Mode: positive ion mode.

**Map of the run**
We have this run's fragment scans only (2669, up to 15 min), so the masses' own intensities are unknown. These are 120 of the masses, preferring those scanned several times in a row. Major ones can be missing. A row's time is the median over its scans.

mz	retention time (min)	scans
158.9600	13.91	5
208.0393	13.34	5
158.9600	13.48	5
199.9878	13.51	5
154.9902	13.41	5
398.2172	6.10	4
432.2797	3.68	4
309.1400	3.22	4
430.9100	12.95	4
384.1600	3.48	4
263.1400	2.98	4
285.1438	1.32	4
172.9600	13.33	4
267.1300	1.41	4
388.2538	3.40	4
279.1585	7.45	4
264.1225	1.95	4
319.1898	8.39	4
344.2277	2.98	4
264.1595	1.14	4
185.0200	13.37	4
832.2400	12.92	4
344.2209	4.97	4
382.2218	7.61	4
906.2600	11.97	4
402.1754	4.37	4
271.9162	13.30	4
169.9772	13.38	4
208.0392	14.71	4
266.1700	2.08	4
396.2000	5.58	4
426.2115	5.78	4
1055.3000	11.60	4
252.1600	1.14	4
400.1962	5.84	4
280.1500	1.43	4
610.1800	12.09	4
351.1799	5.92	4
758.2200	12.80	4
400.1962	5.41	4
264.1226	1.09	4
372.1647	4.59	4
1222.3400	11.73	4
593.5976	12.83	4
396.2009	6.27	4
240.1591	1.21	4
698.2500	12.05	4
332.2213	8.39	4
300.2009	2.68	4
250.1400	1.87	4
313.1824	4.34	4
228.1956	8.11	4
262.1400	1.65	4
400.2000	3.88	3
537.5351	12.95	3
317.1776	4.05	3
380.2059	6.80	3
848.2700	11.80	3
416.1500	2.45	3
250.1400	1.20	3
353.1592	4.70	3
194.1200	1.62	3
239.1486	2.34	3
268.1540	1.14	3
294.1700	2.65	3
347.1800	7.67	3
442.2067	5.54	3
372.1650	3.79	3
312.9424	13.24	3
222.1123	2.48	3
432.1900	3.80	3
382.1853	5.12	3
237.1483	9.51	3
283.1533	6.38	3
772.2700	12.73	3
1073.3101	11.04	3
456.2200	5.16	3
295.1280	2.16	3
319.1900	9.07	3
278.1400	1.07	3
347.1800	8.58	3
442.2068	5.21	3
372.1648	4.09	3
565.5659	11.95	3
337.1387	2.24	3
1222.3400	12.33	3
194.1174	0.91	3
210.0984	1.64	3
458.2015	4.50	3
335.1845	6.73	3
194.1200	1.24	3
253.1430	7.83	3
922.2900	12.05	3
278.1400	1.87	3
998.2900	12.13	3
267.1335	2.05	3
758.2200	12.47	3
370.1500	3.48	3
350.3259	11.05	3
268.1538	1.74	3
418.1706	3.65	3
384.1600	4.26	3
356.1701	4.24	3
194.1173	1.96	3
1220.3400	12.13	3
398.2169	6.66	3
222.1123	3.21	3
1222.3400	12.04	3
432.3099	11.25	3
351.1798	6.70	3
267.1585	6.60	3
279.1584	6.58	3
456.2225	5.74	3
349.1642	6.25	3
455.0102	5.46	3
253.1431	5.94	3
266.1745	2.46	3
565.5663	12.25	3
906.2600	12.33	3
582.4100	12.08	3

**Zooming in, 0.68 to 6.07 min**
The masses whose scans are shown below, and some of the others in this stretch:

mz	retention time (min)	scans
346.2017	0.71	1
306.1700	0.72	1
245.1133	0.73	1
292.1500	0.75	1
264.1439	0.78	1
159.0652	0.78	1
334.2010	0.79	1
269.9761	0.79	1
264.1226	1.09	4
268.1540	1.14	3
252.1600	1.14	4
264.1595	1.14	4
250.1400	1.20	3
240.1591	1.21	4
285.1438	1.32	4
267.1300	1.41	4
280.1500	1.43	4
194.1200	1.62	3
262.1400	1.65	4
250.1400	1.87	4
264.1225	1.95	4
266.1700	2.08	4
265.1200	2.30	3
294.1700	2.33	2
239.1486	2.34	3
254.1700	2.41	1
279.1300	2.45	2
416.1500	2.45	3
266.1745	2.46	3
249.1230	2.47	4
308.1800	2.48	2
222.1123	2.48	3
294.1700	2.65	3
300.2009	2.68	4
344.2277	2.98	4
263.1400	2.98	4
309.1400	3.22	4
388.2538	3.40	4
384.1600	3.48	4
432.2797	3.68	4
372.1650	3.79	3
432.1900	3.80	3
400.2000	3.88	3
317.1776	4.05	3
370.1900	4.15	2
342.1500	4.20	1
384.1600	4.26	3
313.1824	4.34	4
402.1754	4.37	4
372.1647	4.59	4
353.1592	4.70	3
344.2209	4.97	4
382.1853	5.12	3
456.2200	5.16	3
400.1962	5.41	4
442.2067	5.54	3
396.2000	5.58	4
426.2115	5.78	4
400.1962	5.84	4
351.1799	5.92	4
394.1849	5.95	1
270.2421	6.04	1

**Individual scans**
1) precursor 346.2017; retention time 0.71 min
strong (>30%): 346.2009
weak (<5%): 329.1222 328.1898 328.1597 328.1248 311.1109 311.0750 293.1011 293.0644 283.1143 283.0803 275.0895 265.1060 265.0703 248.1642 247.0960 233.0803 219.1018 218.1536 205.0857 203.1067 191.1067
Precursor loses H2O to 328.1898.

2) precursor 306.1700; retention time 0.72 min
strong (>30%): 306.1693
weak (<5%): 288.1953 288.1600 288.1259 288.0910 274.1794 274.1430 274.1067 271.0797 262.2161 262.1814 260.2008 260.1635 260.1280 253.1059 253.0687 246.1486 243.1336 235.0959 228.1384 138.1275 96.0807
Best ion formula, uncertain: C17H24NO4+.

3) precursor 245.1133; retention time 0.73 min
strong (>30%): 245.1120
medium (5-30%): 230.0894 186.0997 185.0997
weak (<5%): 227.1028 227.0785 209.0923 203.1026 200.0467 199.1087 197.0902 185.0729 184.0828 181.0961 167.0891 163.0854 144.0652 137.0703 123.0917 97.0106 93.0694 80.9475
Tentatively palythine, COC1C(=N)CC(O)(CO)CC1=NCC(=O)O (C10H16N2O5, [M+H]+). Confidence 0.66. Likely class: Carboxylic acids and derivatives.
Assigned peaks:
- 245.1120 C10H17N2O5+ precursor
- 230.0894 C9H14N2O5+•
- 227.1028 C10H15N2O4+ loss of H2O
- 209.0923 C10H13N2O3+ loss of 2 H2O
- 203.1026 C8H15N2O4+ loss of C2H2O
- 181.0961 C9H13N2O2+ loss of CH2O2 + H2O
- 163.0854 C9H11N2O+
- 144.0652 C6H10NO3+
- 137.0703 C7H9N2O+
- 123.0917 C7H11N2+
- 93.0694 C7H9+
Ranked candidates for C10H16N2O5 [M+H]+:
- palythine, COC1C(=N)CC(O)(CO)CC1=NCC(=O)O (0.66)
- other (0.34)

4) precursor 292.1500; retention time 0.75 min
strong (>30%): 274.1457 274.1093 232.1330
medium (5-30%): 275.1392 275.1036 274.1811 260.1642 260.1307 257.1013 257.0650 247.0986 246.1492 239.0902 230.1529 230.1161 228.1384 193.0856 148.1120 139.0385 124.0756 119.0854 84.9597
By mass alone: 148.1120 C10H14N+, 139.0385 C7H7O3+, 124.0756 C7H10NO+, 119.0854 C9H11+.

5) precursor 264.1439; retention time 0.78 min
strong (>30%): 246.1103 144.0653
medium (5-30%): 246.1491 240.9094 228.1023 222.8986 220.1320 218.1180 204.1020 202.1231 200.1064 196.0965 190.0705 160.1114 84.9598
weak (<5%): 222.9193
Reads as inorganic or metal-containing ion. This scan alone may not settle the call. Confidence 0.78.

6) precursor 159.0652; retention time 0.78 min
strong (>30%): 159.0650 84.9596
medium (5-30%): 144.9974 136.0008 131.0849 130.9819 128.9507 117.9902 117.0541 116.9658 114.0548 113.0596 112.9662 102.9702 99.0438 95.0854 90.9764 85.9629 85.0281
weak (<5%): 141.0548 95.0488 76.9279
The ion is C7H11O4+. This scan alone may not settle the call.

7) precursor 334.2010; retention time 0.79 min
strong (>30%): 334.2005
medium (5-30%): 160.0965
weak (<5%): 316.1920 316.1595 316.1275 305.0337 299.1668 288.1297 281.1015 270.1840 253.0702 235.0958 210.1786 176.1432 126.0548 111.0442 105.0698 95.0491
Best ion formula, uncertain: C19H28NO4+. Confidence 0.85.
Assigned peaks:
- 334.2005 C19H28NO4+ precursor
- 270.1840 C18H24NO+ loss of CH2O2 + H2O
- 235.0958 C13H15O4+ loss of C6H13N
- 176.1432 C12H18N+
- 160.0965 C7H14NO3+
- 126.0548 C6H8NO2+
- 111.0442 C6H7O2+
- 105.0698 C8H9+
- 95.0491 C6H7O+

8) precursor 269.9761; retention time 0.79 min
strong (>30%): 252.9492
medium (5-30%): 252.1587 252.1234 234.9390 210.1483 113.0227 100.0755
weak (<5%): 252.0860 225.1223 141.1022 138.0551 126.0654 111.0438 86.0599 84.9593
Precursor loses NH3 to 252.9492, H2O + NH3 to 234.9390.

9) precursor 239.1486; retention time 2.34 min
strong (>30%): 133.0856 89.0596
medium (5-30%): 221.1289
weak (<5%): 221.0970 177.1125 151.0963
Tentatively pentaethylene glycol, OCCOCCOCCOCCOCCO (C10H22O6, [M+H]+). Confidence 0.66. Likely class: Organooxygen compounds.
Assigned peaks:
- 177.1125 C8H17O4+ loss of C2H6O2
- 89.0596 C4H9O2+
Ranked candidates for C10H22O6 [M+H]+:
- pentaethylene glycol, OCCOCCOCCOCCOCCO (0.66)
- other (0.34)

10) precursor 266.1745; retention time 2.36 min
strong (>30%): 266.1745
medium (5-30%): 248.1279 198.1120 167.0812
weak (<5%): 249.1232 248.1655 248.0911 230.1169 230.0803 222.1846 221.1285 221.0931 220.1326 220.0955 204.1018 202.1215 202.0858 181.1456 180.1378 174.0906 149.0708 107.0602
The ion is C15H24NO3+. This scan alone may not settle the call.

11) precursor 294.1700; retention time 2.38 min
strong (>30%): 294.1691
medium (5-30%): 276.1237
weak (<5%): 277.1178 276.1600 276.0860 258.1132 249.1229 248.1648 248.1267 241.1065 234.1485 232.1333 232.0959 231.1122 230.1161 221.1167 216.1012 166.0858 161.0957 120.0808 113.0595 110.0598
Best ion formula, uncertain: C16H24NO4+. Confidence 0.66.
Assigned peaks:
- 294.1691 C16H24NO4+ precursor
- 276.1600 C16H22NO3+ loss of H2O
- 248.1648 C15H22NO2+ loss of CH2O2
- 248.1267 C14H18NO3+ loss of C2H6O
- 234.1485 C14H20NO2+ loss of C2H4O2
- 232.1333 C14H18NO2+ loss of C2H6O2
- 232.0959 C13H14NO3+
- 230.1161 C14H16NO2+
- 221.1167 C13H17O3+ loss of C3H7NO
- 216.1012 C13H14NO2+
- 166.0858 C9H12NO2+
- 161.0957 C11H13O+
- 120.0808 C8H10N+
- 113.0595 C6H9O2+
- 110.0598 C6H8NO+

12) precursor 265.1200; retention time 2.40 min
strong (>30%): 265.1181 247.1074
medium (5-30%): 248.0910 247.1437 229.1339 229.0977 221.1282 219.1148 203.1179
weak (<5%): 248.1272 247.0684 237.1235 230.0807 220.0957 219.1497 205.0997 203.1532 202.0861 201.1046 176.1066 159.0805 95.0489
Precursor loses 2 H2O to 229.0977, CH2O2 to 219.1148.

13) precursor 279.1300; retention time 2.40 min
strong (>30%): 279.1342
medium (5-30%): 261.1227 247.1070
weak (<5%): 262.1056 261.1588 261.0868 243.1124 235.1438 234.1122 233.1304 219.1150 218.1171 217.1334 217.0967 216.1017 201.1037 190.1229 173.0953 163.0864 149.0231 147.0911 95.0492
By mass alone: 95.0492 C6H7O+.

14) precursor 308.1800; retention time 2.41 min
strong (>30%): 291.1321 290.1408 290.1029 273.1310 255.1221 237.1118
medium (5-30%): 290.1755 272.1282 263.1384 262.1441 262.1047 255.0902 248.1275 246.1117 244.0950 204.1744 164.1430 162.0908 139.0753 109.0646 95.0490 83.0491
By mass alone: 164.1430 C11H18N+, 109.0646 C7H9O+, 95.0490 C6H7O+, 83.0491 C5H7O+.

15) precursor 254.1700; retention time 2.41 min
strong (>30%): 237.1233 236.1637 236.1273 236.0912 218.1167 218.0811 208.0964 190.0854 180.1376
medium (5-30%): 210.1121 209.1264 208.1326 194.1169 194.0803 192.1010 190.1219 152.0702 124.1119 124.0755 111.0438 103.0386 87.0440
By mass alone: 124.1119 C8H14N+.

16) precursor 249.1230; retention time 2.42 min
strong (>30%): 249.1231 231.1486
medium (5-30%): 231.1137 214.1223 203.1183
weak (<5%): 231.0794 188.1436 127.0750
The ion is C13H17N2O3+.

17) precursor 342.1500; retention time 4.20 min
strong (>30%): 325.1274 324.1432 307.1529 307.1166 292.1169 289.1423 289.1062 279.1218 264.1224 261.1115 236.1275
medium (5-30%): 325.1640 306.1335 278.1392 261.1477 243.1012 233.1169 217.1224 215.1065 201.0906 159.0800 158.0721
Reads as calcium adduct ion (CaC11H30N2O5S+). Confidence 0.57.

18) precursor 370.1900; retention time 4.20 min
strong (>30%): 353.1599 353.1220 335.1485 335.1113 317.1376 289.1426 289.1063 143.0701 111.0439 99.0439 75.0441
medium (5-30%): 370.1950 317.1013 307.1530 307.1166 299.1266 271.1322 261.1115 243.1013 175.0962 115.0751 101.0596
By mass alone: 143.0701 C7H11O3+, 115.0751 C6H11O2+, 111.0439 C6H7O2+, 101.0596 C5H9O2+, 99.0439 C5H7O2+, 75.0441 C3H7O2+.

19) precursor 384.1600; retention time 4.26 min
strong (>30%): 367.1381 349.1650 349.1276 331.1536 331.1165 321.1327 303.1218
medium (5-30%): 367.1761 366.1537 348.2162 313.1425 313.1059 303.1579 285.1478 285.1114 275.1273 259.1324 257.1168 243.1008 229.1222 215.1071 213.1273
Reads as calcium adduct ion (CaC13H32N2O6S+). Confidence 0.72.

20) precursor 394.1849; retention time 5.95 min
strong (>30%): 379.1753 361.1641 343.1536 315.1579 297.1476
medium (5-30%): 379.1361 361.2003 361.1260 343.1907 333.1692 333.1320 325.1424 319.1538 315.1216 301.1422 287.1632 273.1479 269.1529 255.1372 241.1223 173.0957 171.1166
Best ion formula, uncertain: C20H28NO7+. Confidence 0.75.
Assigned peaks:
- 333.1692 C19H25O5+ loss of CH3NO2
- 333.1320 C18H21O6+ loss of C2H7NO
- 319.1538 C18H23O5+ loss of C2H5NO2
- 315.1579 C19H23O4+ loss of CH5NO3
- 315.1216 C18H19O5+
- 301.1422 C18H21O4+ loss of C2H7NO3
- 297.1476 C19H21O3+
- 287.1632 C18H23O3+
- 273.1479 C17H21O3+
- 269.1529 C18H21O2+
- 255.1372 C17H19O2+
- 241.1223 C16H17O2+
- 173.0957 C12H13O+
- 171.1166 C13H15+

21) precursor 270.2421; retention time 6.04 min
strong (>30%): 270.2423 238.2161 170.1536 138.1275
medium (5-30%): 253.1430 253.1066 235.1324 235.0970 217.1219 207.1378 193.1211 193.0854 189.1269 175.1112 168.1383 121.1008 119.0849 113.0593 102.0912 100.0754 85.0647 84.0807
C16H32NO2+; most likely C16H31NO2 as [M+H]+. No structure assigned. Confidence 0.83.
Assigned peaks:
- 270.2423 C16H32NO2+ precursor
- 238.2161 C15H28NO+ loss of CH4O
- 170.1536 C10H20NO+
- 168.1383 C10H18NO+
- 138.1275 C9H16N+
- 119.0849 C9H11+
- 113.0593 C6H9O2+
- 102.0912 C5H12NO+
- 100.0754 C5H10NO+
- 85.0647 C5H9O+
- 84.0807 C5H10N+

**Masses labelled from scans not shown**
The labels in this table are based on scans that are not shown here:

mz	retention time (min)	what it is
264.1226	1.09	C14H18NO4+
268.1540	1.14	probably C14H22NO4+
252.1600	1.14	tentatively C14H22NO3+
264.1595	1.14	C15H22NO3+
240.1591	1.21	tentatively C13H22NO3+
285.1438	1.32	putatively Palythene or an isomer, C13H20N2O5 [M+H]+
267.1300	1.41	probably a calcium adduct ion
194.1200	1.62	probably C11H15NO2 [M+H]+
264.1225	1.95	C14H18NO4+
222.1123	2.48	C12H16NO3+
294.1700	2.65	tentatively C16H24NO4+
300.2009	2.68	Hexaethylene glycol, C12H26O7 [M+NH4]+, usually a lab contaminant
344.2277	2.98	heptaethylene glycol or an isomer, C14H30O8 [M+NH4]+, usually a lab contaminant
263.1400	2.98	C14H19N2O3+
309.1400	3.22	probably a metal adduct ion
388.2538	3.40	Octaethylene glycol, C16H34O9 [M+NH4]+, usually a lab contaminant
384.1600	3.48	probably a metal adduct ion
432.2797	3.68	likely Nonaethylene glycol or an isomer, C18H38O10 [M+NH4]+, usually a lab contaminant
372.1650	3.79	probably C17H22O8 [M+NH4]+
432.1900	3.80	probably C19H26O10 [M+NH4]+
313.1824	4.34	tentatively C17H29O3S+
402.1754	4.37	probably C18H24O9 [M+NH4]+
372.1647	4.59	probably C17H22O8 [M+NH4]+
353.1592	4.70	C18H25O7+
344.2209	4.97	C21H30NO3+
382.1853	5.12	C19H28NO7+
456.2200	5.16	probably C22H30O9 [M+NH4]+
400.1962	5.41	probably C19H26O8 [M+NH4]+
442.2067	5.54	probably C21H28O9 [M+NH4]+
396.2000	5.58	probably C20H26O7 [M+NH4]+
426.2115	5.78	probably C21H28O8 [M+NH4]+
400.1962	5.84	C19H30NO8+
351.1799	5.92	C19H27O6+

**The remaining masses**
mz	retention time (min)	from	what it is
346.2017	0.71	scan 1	unlabelled
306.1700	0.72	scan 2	tentatively C17H24NO4+
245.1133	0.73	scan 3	tentatively palythine, C10H16N2O5 [M+H]+
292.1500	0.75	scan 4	unlabelled
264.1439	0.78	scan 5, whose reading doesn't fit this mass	unlabelled
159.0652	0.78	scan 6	probably C7H11O4+
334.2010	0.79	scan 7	tentatively C19H28NO4+
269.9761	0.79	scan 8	unlabelled
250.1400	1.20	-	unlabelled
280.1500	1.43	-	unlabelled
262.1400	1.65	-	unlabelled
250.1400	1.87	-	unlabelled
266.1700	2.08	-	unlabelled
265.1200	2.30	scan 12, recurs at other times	unlabelled (perhaps background, or a peak's tail)
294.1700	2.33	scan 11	tentatively C16H24NO4+
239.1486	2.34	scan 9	tentatively pentaethylene glycol, C10H22O6 [M+H]+, usually a lab contaminant
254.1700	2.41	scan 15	unlabelled
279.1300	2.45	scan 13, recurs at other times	unlabelled (perhaps background, or a peak's tail)
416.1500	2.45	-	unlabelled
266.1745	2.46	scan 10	probably C15H24NO3+
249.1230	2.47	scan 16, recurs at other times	probably C13H17N2O3+ (perhaps background, or a peak's tail)
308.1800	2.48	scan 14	unlabelled
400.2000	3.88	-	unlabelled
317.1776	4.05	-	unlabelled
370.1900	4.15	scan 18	unlabelled
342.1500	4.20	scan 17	probably a calcium adduct ion
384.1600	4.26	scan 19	probably a calcium adduct ion
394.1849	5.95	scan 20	tentatively C20H28NO7+
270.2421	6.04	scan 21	probably C16H31NO2 [M+H]+